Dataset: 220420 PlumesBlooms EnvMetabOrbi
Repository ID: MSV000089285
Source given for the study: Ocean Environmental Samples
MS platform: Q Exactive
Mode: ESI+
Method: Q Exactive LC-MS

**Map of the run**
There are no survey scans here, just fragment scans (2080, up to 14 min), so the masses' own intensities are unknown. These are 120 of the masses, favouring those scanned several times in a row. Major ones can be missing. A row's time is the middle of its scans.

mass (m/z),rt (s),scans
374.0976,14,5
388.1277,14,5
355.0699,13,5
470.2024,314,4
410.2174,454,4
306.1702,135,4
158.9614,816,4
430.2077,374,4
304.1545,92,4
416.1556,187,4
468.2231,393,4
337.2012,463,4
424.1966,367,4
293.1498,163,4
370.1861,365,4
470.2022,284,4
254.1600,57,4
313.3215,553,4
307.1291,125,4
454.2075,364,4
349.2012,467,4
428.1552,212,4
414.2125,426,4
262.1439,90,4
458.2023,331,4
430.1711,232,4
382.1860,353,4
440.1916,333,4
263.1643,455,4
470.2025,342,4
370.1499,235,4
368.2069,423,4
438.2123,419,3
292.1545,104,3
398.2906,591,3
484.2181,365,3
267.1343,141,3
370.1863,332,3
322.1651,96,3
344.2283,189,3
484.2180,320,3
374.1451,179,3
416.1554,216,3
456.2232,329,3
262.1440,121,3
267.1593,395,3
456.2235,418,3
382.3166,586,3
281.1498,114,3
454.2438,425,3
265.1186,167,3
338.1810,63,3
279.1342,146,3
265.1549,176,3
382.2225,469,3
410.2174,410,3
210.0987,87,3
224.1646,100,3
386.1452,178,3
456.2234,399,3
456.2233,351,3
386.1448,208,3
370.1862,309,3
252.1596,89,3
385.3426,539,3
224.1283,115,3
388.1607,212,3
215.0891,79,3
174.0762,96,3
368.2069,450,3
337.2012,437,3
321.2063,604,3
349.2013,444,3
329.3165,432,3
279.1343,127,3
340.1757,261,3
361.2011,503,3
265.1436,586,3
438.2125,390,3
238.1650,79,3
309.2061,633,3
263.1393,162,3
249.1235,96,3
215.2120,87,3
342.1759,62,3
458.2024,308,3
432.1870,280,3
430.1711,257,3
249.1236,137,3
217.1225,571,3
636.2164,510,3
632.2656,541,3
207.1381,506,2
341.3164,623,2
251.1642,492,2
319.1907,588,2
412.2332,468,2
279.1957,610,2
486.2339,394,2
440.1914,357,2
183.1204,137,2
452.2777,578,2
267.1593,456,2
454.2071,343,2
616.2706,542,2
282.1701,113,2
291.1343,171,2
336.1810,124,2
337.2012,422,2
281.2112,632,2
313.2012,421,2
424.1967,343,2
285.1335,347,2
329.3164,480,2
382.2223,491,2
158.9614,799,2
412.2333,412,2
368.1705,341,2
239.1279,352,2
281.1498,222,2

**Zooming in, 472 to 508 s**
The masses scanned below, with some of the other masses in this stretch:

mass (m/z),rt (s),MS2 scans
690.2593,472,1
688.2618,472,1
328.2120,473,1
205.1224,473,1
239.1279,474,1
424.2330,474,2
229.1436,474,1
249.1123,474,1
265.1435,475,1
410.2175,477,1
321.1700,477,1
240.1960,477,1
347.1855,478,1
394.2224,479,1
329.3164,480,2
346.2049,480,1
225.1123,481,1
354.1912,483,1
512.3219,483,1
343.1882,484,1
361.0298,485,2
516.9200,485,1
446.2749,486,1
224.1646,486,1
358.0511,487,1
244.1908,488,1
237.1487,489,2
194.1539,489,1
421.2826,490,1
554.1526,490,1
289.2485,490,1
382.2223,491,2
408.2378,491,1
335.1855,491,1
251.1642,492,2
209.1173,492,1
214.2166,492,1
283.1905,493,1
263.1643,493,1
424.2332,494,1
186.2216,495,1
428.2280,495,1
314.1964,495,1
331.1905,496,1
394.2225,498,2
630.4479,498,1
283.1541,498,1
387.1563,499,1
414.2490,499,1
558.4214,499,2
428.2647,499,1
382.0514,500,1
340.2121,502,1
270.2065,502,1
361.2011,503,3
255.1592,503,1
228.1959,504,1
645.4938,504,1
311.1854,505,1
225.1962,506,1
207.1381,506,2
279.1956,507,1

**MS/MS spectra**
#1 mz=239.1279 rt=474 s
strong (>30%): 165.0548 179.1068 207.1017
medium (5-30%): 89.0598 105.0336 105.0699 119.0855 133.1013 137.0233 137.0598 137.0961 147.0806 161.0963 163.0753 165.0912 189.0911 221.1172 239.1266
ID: Ion C13H19O4+, likely [M+H]+ of C13H18O4; structure open. (p = 0.91).
Peak formulas, by exact mass: 89.0598 C4H9O2+ (loss of C9H10O2); 105.0336 C7H5O+ (loss of C6H14O3); 105.0699 C8H9+ (loss of C5H10O4); 119.0855 C9H11+ (loss of C4H8O4); 133.1013 C10H13+ (loss of C3H6O4); 137.0233 C7H5O3+ (loss of C6H14O); 137.0598 C8H9O2+ (loss of C5H10O2); 137.0961 C9H13O+ (loss of C4H6O3); 147.0806 C10H11O+ (loss of C3H8O3); 161.0963 C11H13O+ (loss of C2H6O3); 163.0753 C10H11O2+ (loss of C3H8O2); 165.0548 C9H9O3+ (loss of C4H10O); 165.0912 C10H13O2+ (loss of C3H6O2); 179.1068 C11H15O2+ (loss of C2H4O2); 189.0911 C12H13O2+; 207.1017 C12H15O3+ (loss of CH4O); 221.1172 C13H17O3+ (loss of H2O); 239.1266 precursor

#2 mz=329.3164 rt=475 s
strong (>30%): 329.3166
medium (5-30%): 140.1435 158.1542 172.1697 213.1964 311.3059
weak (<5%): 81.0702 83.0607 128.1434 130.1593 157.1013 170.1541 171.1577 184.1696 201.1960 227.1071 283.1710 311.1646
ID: Ion C19H41N2O2+, likely [M+H]+ of C19H40N2O2; structure open. (p = 0.94). Likely class: Carboxylic acids and derivatives.
Structure candidates for C19H40N2O2 [M+H]+, most likely first: CCCCCCCCNC(=O)CCNCCC(O)CCCCC (in silico) (11%); none of these (89%)
Peak formulas, by exact mass: 81.0702 C6H9+; 83.0607 C4H7N2+; 128.1434 C8H18N+; 130.1593 C8H20N+ (loss of C11H21NO2); 140.1435 C9H18N+ (loss of C10H23NO2); 158.1542 C9H20NO+ (loss of C10H21NO); 170.1541 C10H20NO+ (loss of C9H21NO); 172.1697 C10H22NO+ (loss of C9H19NO); 184.1696 C11H22NO+ (loss of C8H19NO); 201.1960 C11H25N2O+ (loss of C8H16O); 213.1964 C12H25N2O+ (loss of C7H16O); 311.3059 C19H39N2O+ (loss of H2O); 329.3166 precursor

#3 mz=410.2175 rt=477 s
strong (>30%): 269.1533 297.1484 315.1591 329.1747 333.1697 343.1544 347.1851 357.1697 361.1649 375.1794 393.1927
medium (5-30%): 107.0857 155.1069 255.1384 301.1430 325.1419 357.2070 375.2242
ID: Ion C21H32NO7+, likely [M+NH4]+ of C21H28O7; structure open. (p = 0.93).
Peak formulas, by exact mass: 107.0857 C8H11+; 155.1069 C9H15O2+; 269.1533 C18H21O2+; 297.1484 C19H21O3+; 301.1430 C18H21O4+; 315.1591 C19H23O4+; 329.1747 C20H25O4+; 333.1697 C19H25O5+ (loss of C2H7NO2); 343.1544 C20H23O5+; 347.1851 C20H27O5+ (loss of CH5NO2); 357.1697 C21H25O5+ (loss of 2 H2O + NH3); 361.1649 C20H25O6+; 375.1794 C21H27O6+ (loss of H2O + NH3)

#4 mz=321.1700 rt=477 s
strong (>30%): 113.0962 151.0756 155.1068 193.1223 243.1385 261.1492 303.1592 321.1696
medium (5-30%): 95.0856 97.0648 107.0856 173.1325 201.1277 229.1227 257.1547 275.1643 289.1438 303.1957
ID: The ion is C18H25O5+. (p = 1.00).
Peak formulas, by exact mass: 95.0856 C7H11+; 97.0648 C6H9O+; 107.0856 C8H11+; 113.0962 C7H13O+; 151.0756 C9H11O2+ (loss of C9H14O3); 155.1068 C9H15O2+ (loss of C9H10O3); 173.1325 C13H17+ (loss of C5H8O5); 193.1223 C12H17O2+ (loss of C6H8O3); 201.1277 C14H17O+ (loss of C4H8O4); 229.1227 C15H17O2+ (loss of C3H8O3); 243.1385 C16H19O2+ (loss of C2H6O3); 257.1547 C17H21O2+ (loss of CH2O2 + H2O); 261.1492 C16H21O3+ (loss of C2H4O2); 275.1643 C17H23O3+ (loss of CH2O2); 289.1438 C17H21O4+ (loss of CH4O); 303.1592 C18H23O4+ (loss of H2O); 321.1696 precursor

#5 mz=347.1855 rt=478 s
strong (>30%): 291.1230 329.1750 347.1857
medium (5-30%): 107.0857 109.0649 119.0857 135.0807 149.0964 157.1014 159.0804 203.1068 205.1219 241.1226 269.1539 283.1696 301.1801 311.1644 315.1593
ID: The ion is C20H27O5+. (p = 1.00).
Peak formulas, by exact mass: 107.0857 C8H11+; 109.0649 C7H9O+; 119.0857 C9H11+; 135.0807 C9H11O+; 149.0964 C10H13O+ (loss of C10H14O4); 157.1014 C12H13+ (loss of C8H14O5); 159.0804 C11H11O+ (loss of C9H16O4); 203.1068 C13H15O2+ (loss of C7H12O3); 205.1219 C13H17O2+ (loss of C7H10O3); 241.1226 C16H17O2+ (loss of C4H10O3); 269.1539 C18H21O2+ (loss of C2H6O3); 283.1696 C19H23O2+ (loss of CH2O2 + H2O); 291.1230 C16H19O5+ (loss of C4H8); 301.1801 C19H25O3+ (loss of CH2O2); 311.1644 C20H23O3+ (loss of 2 H2O); 315.1593 C19H23O4+ (loss of CH4O); 329.1750 C20H25O4+ (loss of H2O); 347.1857 precursor

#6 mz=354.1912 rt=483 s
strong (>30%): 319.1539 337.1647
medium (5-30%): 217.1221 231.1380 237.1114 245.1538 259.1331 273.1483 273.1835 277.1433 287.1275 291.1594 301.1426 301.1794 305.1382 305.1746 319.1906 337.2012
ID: Ion C18H28NO6+, likely [M+NH4]+ of C18H24O6; structure open. (p = 0.98).
Peak formulas, by exact mass: 217.1221 C14H17O2+ (loss of C4H11NO4); 231.1380 C15H19O2+ (loss of C3H9NO4); 237.1114 C13H17O4+ (loss of C5H11NO2); 245.1538 C16H21O2+ (loss of C2H7NO4); 259.1331 C16H19O3+; 273.1483 C17H21O3+; 277.1433 C16H21O4+ (loss of C2H7NO2); 287.1275 C17H19O4+; 291.1594 C17H23O4+ (loss of CH5NO2); 305.1382 C17H21O5+; 319.1539 C18H23O5+ (loss of H2O + NH3); 337.1647 C18H25O6+ (loss of NH3)

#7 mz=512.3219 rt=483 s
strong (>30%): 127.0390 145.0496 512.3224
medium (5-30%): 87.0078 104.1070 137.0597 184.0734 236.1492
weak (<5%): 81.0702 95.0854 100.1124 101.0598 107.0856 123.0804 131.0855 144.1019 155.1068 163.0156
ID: The ion is C27H46NO8+. (p = 0.99).
Peak formulas, by exact mass: 87.0078 C3H3O3+; 104.1070 C5H14NO+; 127.0390 C6H7O3+; 137.0597 C8H9O2+; 145.0496 C6H9O4+; 236.1492 C10H22NO5+; 512.3224 precursor

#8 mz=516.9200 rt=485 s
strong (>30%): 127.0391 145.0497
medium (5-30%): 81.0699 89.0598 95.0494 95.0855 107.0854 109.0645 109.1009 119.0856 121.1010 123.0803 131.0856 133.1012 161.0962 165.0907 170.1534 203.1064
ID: Low-mass fragments fit 145.0497 C6H9O4+, 133.1012 C10H13+, 131.0856 C10H11+, 127.0391 C6H7O3+, 123.0803 C8H11O+, 121.1010 C9H13+, 119.0856 C9H11+, 109.1009 C8H13+, 109.0645 C7H9O+, 107.0854 C8H11+, 95.0855 C7H11+, 95.0494 C6H7O+, 89.0598 C4H9O2+, 81.0699 C6H9+. Formula: undetermined. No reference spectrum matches.

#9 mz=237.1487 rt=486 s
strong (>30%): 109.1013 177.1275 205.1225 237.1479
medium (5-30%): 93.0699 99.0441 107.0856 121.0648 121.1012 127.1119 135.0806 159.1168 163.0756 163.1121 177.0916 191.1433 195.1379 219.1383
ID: Ion C14H21O3+, likely [M+H]+ of C14H20O3; structure open. (p = 0.90).
Peak formulas, by exact mass: 93.0699 C7H9+ (loss of C7H12O3); 99.0441 C5H7O2+ (loss of C9H14O); 107.0856 C8H11+ (loss of C6H10O3); 109.1013 C8H13+ (loss of C6H8O3); 121.0648 C8H9O+ (loss of C6H12O2); 121.1012 C9H13+ (loss of C5H8O3); 127.1119 C8H15O+ (loss of C6H6O2); 135.0806 C9H11O+ (loss of C5H10O2); 159.1168 C12H15+ (loss of C2H6O3); 163.0756 C10H11O2+ (loss of C4H10O); 163.1121 C11H15O+ (loss of C3H6O2); 177.0916 C11H13O2+ (loss of C3H8O); 177.1275 C12H17O+ (loss of C2H4O2); 191.1433 C13H19O+ (loss of CH2O2); 195.1379 C12H19O2+ (loss of C2H2O); 205.1225 C13H17O2+ (loss of CH4O); 219.1383 C14H19O2+ (loss of H2O); 237.1479 precursor

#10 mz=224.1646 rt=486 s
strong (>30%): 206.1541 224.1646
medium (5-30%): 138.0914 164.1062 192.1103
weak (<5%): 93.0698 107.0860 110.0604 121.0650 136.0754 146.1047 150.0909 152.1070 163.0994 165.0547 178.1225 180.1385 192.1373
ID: The ion is C13H22NO2+. (p = 1.00).
Peak formulas, by exact mass: 138.0914 C8H12NO+ (loss of C5H10O); 152.1070 C9H14NO+ (loss of C4H8O); 164.1062 C10H14NO+ (loss of C3H8O); 178.1225 C11H16NO+ (loss of C2H6O); 206.1541 C13H20NO+ (loss of H2O); 224.1646 precursor

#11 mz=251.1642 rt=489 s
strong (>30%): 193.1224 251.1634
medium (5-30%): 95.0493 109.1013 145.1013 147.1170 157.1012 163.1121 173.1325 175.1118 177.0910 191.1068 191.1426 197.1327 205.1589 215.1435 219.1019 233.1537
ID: Level 3: related to the [M+H-H2O]+ ion of artemisinin, CC1CCC2C(C)C(=O)OC3OC4(C)CCC1C32OO4, with +H2 -O (-13.9793 Da). That gives C15H23O3+. The formula is firmer than the structure.
Peak formulas, by exact mass: 95.0493 C6H7O+ (loss of C9H16O2); 109.1013 C8H13+ (loss of C7H10O3); 145.1013 C11H13+ (loss of C4H10O3); 147.1170 C11H15+ (loss of C4H8O3); 163.1121 C11H15O+ (loss of C4H8O2); 173.1325 C13H17+ (loss of C2H6O3); 175.1118 C12H15O+ (loss of C3H8O2); 177.0910 C11H13O2+ (loss of C4H10O); 191.1068 C12H15O2+ (loss of C3H8O); 191.1426 C13H19O+ (loss of C2H4O2); 193.1224 C12H17O2+ (loss of C3H6O); 197.1327 C15H17+ (loss of 3 H2O); 205.1589 C14H21O+ (loss of CH2O2); 215.1435 C15H19O+ (loss of 2 H2O); 233.1537 C15H21O2+ (loss of H2O); 251.1634 precursor

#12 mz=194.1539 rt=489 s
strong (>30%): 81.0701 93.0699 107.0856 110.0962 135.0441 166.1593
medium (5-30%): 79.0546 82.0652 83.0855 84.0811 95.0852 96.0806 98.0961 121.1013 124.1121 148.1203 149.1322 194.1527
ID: The ion is C12H20NO+. (p = 1.00).
Peak formulas, by exact mass: 79.0546 C6H7+ (loss of C6H13NO); 81.0701 C6H9+ (loss of C6H11NO); 82.0652 C5H8N+ (loss of C7H12O); 83.0855 C6H11+ (loss of C6H9NO); 84.0811 C5H10N+ (loss of C7H10O); 93.0699 C7H9+ (loss of C5H11NO); 95.0852 C7H11+ (loss of C5H9NO); 96.0806 C6H10N+ (loss of C6H10O); 98.0961 C6H12N+ (loss of C6H8O); 107.0856 C8H11+ (loss of C4H9NO); 110.0962 C7H12N+ (loss of C5H8O); 121.1013 C9H13+ (loss of C3H7NO); 124.1121 C8H14N+ (loss of C4H6O); 149.1322 C11H17+ (loss of CH3NO); 166.1593 C11H20N+ (loss of CO); 194.1527 precursor

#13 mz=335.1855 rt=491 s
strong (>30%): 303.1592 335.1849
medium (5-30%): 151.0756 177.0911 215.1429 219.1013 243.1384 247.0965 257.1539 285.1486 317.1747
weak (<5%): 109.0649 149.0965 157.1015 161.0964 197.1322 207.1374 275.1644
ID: The ion is C19H27O5+. (p = 1.00).
Peak formulas, by exact mass: 109.0649 C7H9O+; 149.0965 C10H13O+ (loss of C9H14O4); 151.0756 C9H11O2+ (loss of C10H16O3); 157.1015 C12H13+ (loss of C7H14O5); 161.0964 C11H13O+ (loss of C8H14O4); 177.0911 C11H13O2+ (loss of C8H14O3); 197.1322 C15H17+ (loss of C4H10O5); 207.1374 C13H19O2+ (loss of C6H8O3); 215.1429 C15H19O+ (loss of C4H8O4); 219.1013 C13H15O3+ (loss of C6H12O2); 243.1384 C16H19O2+ (loss of C3H8O3); 247.0965 C14H15O4+ (loss of C5H12O); 257.1539 C17H21O2+ (loss of C2H6O3); 275.1644 C17H23O3+ (loss of C2H4O2); 285.1486 C18H21O3+; 303.1592 C18H23O4+ (loss of CH4O); 317.1747 C19H25O4+ (loss of H2O); 335.1849 precursor

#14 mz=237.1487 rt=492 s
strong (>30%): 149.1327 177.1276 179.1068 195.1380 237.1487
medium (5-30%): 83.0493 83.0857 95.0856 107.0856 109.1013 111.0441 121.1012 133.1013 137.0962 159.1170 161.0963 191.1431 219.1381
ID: The ion is C14H21O3+. (p = 1.00).
Peak formulas, by exact mass: 83.0493 C5H7O+ (loss of C9H14O2); 83.0857 C6H11+ (loss of C8H10O3); 95.0856 C7H11+ (loss of C7H10O3); 107.0856 C8H11+ (loss of C6H10O3); 109.1013 C8H13+ (loss of C6H8O3); 111.0441 C6H7O2+ (loss of C8H14O); 121.1012 C9H13+ (loss of C5H8O3); 133.1013 C10H13+ (loss of C4H8O3); 137.0962 C9H13O+ (loss of C5H8O2); 149.1327 C11H17+ (loss of C3H4O3); 159.1170 C12H15+ (loss of C2H6O3); 161.0963 C11H13O+ (loss of C3H8O2); 177.1276 C12H17O+ (loss of C2H4O2); 179.1068 C11H15O2+ (loss of C3H6O); 191.1431 C13H19O+ (loss of CH2O2); 195.1380 C12H19O2+ (loss of C2H2O); 219.1381 C14H19O2+ (loss of H2O); 237.1487 precursor

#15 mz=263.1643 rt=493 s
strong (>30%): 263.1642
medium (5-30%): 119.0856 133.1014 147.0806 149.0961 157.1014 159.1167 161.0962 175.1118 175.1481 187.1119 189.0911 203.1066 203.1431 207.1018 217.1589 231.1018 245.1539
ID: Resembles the [M+H-H2O]+ spectrum of artemisinin (CC1CCC2C(C)C(=O)OC3OC4(C)CCC1C32OO4, m/z 265.1434); the precursor differs by +CH2 -O. Ion formula C16H23O3+. The formula is firmer than the structure.
Peak formulas, by exact mass: 119.0856 C9H11+ (loss of C7H12O3); 133.1014 C10H13+ (loss of C6H10O3); 147.0806 C10H11O+ (loss of C6H12O2); 149.0961 C10H13O+ (loss of C6H10O2); 157.1014 C12H13+ (loss of C4H10O3); 159.1167 C12H15+ (loss of C4H8O3); 161.0962 C11H13O+ (loss of C5H10O2); 175.1118 C12H15O+ (loss of C4H8O2); 175.1481 C13H19+ (loss of C3H4O3); 187.1119 C13H15O+ (loss of C3H8O2); 189.0911 C12H13O2+ (loss of C4H10O); 203.1431 C14H19O+ (loss of C2H4O2); 207.1018 C12H15O3+ (loss of C4H8); 217.1589 C15H21O+ (loss of CH2O2); 245.1539 C16H21O2+ (loss of H2O); 263.1642 precursor

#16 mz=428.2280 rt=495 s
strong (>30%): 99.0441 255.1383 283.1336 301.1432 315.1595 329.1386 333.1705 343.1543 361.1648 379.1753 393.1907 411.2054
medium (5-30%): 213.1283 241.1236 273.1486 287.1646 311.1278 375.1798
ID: Ion C21H34NO8+, likely [M+NH4]+ of C21H30O8; structure open. (p = 0.96).
Peak formulas, by exact mass: 99.0441 C5H7O2+; 213.1283 C15H17O+; 283.1336 C18H19O3+; 287.1646 C18H23O3+; 301.1432 C18H21O4+; 311.1278 C19H19O4+; 315.1595 C19H23O4+; 329.1386 C19H21O5+; 333.1705 C19H25O5+; 343.1543 C20H23O5+; 361.1648 C20H25O6+; 375.1798 C21H27O6+ (loss of 2 H2O + NH3); 379.1753 C20H27O7+; 393.1907 C21H29O7+ (loss of H2O + NH3)

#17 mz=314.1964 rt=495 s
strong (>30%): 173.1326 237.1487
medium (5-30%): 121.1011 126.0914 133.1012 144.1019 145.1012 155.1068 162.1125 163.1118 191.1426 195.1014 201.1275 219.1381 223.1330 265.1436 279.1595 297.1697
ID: The ion is C16H28NO5+. (p = 1.00).
Peak formulas, by exact mass: 121.1011 C9H13+ (loss of C7H15NO5); 133.1012 C10H13+ (loss of C6H15NO5); 145.1012 C11H13+; 155.1068 C9H15O2+ (loss of C7H13NO3); 162.1125 C7H16NO3+ (loss of C9H12O2); 163.1118 C11H15O+ (loss of C5H13NO4); 173.1326 C13H17+; 191.1426 C13H19O+ (loss of C3H9NO4); 195.1014 C11H15O3+ (loss of C5H13NO2); 201.1275 C14H17O+; 219.1381 C14H19O2+; 223.1330 C13H19O3+ (loss of C3H9NO2); 237.1487 C14H21O3+ (loss of C2H7NO2); 265.1436 C15H21O4+; 279.1595 C16H23O4+ (loss of H2O + NH3); 297.1697 C16H25O5+ (loss of NH3)

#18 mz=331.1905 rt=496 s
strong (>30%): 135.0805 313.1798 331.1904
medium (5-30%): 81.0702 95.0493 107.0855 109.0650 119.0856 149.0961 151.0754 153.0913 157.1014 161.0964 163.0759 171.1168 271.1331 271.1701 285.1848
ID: The ion is C20H27O4+. (p = 1.00).
Peak formulas, by exact mass: 81.0702 C6H9+; 95.0493 C6H7O+; 107.0855 C8H11+; 109.0650 C7H9O+; 119.0856 C9H11+; 135.0805 C9H11O+ (loss of C11H16O3); 149.0961 C10H13O+ (loss of C10H14O3); 151.0754 C9H11O2+ (loss of C11H16O2); 153.0913 C9H13O2+ (loss of C11H14O2); 157.1014 C12H13+ (loss of C8H14O4); 161.0964 C11H13O+ (loss of C9H14O3); 163.0759 C10H11O2+ (loss of C10H16O2); 171.1168 C13H15+ (loss of C7H12O4); 271.1331 C17H19O3+ (loss of C3H8O); 271.1701 C18H23O2+ (loss of C2H4O2); 285.1848 C19H25O2+ (loss of CH2O2); 313.1798 C20H25O3+ (loss of H2O); 331.1904 precursor

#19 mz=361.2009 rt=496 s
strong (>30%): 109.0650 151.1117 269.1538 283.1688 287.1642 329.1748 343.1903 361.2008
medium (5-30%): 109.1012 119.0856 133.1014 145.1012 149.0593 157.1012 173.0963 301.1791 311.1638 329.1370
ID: The ion is C21H29O5+. (p = 1.00).
Peak formulas, by exact mass: 109.0650 C7H9O+; 109.1012 C8H13+; 119.0856 C9H11+; 133.1014 C10H13+; 145.1012 C11H13+; 149.0593 C9H9O2+; 151.1117 C10H15O+; 157.1012 C12H13+; 173.0963 C12H13O+ (loss of C9H16O4); 269.1538 C18H21O2+ (loss of C3H8O3); 283.1688 C19H23O2+ (loss of C2H6O3); 287.1642 C18H23O3+ (loss of C3H6O2); 311.1638 C20H23O3+; 329.1748 C20H25O4+ (loss of CH4O); 343.1903 C21H27O4+ (loss of H2O); 361.2008 precursor

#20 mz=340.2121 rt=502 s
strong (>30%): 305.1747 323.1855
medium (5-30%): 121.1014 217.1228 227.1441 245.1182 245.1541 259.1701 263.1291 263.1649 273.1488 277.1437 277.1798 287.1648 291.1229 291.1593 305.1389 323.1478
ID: Ion C18H30NO5+, likely [M+NH4]+ of C18H26O5; structure open. (p = 0.96).
Peak formulas, by exact mass: 121.1014 C9H13+; 227.1441 C16H19O+; 245.1182 C15H17O3+; 245.1541 C16H21O2+; 259.1701 C17H23O2+; 263.1649 C16H23O3+ (loss of C2H7NO2); 273.1488 C17H21O3+; 277.1437 C16H21O4+; 277.1798 C17H25O3+ (loss of CH5NO2); 287.1648 C18H23O3+ (loss of 2 H2O + NH3); 291.1593 C17H23O4+; 305.1747 C18H25O4+ (loss of H2O + NH3); 323.1855 C18H27O5+ (loss of NH3)

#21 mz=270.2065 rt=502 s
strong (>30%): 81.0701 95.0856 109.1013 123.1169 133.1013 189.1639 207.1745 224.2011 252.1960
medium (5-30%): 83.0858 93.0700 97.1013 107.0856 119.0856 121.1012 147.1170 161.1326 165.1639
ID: The ion is C15H28NO3+. (p = 1.00).
Peak formulas, by exact mass: 81.0701 C6H9+ (loss of C9H19NO3); 83.0858 C6H11+ (loss of C9H17NO3); 93.0700 C7H9+ (loss of C8H19NO3); 95.0856 C7H11+ (loss of C8H17NO3); 97.1013 C7H13+ (loss of C8H15NO3); 107.0856 C8H11+ (loss of C7H17NO3); 109.1013 C8H13+ (loss of C7H15NO3); 119.0856 C9H11+; 121.1012 C9H13+ (loss of C6H15NO3); 123.1169 C9H15+ (loss of C6H13NO3); 133.1013 C10H13+; 147.1170 C11H15+; 161.1326 C12H17+; 165.1639 C12H21+ (loss of C3H7NO3); 189.1639 C14H21+; 207.1745 C14H23O+ (loss of CH5NO2); 224.2011 C14H26NO+ (loss of CH2O2); 252.1960 C15H26NO2+ (loss of H2O)

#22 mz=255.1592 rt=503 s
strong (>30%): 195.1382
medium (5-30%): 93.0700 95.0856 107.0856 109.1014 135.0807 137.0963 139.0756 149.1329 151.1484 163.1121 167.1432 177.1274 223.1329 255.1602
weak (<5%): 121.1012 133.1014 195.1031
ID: The ion is C14H23O4+. (p = 0.99).
Peak formulas, by exact mass: 93.0700 C7H9+ (loss of C7H14O4); 95.0856 C7H11+ (loss of C7H12O4); 107.0856 C8H11+ (loss of C6H12O4); 109.1014 C8H13+ (loss of C6H10O4); 121.1012 C9H13+ (loss of C5H10O4); 133.1014 C10H13+ (loss of C4H10O4); 135.0807 C9H11O+ (loss of C5H12O3); 137.0963 C9H13O+ (loss of C5H10O3); 139.0756 C8H11O2+ (loss of C6H12O2); 149.1329 C11H17+ (loss of C3H6O4); 151.1484 C11H19+ (loss of C3H4O4); 163.1121 C11H15O+ (loss of C3H8O3); 167.1432 C11H19O+ (loss of C3H4O3); 177.1274 C12H17O+ (loss of C2H6O3); 195.1382 C12H19O2+ (loss of C2H4O2); 223.1329 C13H19O3+ (loss of CH4O); 255.1602 precursor

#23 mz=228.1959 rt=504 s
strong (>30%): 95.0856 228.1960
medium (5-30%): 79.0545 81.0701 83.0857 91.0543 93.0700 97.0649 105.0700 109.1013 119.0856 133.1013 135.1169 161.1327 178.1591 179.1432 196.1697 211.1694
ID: Ion C13H26NO2+, likely [M+H]+ of C13H25NO2; structure open. (p = 0.89).
Peak formulas, by exact mass: 79.0545 C6H7+; 81.0701 C6H9+ (loss of C7H17NO2); 83.0857 C6H11+ (loss of C7H15NO2); 91.0543 C7H7+; 93.0700 C7H9+; 95.0856 C7H11+ (loss of C6H15NO2); 97.0649 C6H9O+ (loss of C7H17NO); 105.0700 C8H9+; 109.1013 C8H13+ (loss of C5H13NO2); 119.0856 C9H11+; 133.1013 C10H13+; 135.1169 C10H15+; 161.1327 C12H17+; 178.1591 C12H20N+; 179.1432 C12H19O+; 196.1697 C12H22NO+ (loss of CH4O); 211.1694 C13H23O2+ (loss of NH3); 228.1960 precursor

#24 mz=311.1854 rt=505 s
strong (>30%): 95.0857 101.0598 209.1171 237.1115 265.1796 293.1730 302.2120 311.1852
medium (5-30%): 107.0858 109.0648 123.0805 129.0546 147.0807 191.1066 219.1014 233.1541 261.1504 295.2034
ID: The ion is C17H27O5+. (p = 0.98).
Peak formulas, by exact mass: 95.0857 C7H11+; 101.0598 C5H9O2+; 107.0858 C8H11+; 109.0648 C7H9O+; 123.0805 C8H11O+ (loss of C9H16O4); 129.0546 C6H9O3+ (loss of C11H18O2); 147.0807 C10H11O+ (loss of C7H16O4); 191.1066 C12H15O2+ (loss of C5H12O3); 209.1171 C12H17O3+ (loss of C5H10O2); 233.1541 C15H21O2+ (loss of C2H6O3); 237.1115 C13H17O4+ (loss of C4H10O); 265.1796 C16H25O3+ (loss of CH2O2); 311.1852 precursor

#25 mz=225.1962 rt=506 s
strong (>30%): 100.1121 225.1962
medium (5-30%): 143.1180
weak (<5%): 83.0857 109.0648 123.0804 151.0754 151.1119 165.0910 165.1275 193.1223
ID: The ion is C13H25N2O+. (p = 1.00).
Peak formulas, by exact mass: 83.0857 C6H11+ (loss of C7H14N2O); 100.1121 C6H14N+ (loss of C7H11NO); 143.1180 C7H15N2O+ (loss of C6H10); 225.1962 precursor

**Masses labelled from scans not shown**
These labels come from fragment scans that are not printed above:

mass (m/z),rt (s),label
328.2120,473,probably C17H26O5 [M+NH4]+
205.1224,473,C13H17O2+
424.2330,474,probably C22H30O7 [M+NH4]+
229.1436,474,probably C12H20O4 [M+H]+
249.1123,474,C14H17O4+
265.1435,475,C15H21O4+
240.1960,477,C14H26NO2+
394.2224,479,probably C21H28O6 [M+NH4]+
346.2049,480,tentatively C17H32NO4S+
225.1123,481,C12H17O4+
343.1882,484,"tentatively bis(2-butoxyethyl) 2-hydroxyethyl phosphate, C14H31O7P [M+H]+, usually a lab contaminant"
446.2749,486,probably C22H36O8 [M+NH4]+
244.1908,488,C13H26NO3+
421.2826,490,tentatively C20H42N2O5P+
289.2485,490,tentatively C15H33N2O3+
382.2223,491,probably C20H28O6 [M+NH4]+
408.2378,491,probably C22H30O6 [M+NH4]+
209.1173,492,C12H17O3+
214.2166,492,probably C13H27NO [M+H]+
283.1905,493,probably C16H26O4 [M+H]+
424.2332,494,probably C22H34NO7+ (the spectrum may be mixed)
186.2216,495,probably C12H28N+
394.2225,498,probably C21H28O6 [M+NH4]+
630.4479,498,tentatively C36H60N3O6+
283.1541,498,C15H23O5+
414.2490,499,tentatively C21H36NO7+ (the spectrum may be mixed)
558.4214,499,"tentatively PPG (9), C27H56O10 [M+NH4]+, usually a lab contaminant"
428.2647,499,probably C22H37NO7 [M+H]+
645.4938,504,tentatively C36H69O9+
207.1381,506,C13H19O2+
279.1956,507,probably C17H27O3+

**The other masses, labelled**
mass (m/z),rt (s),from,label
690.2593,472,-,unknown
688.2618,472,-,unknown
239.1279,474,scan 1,probably C13H18O4 [M+H]+
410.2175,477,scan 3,probably C21H28O7 [M+NH4]+
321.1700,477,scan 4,C18H25O5+
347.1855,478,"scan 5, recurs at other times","C20H27O5+ (perhaps background, or a peak's tail)"
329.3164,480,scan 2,probably C19H40N2O2 [M+H]+
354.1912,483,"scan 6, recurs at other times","probably C18H24O6 [M+NH4]+ (perhaps background, or a peak's tail)"
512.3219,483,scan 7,C27H46NO8+
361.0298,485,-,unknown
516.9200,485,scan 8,unknown
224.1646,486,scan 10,C13H22NO2+
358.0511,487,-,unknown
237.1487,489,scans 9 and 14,probably C14H20O3 [M+H]+
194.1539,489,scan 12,C12H20NO+
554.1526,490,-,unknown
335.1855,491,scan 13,C19H27O5+
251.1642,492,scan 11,C15H23O3+
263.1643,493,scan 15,C16H23O3+
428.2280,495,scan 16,probably C21H30O8 [M+NH4]+
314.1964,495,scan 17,C16H28NO5+
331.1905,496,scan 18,C20H27O4+
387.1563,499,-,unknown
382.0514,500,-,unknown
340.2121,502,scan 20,probably C18H26O5 [M+NH4]+
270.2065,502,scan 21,C15H28NO3+
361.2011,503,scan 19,C21H29O5+
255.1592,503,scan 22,C14H23O4+
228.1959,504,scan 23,probably C13H25NO2 [M+H]+
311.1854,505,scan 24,C17H27O5+
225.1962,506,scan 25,C13H25N2O+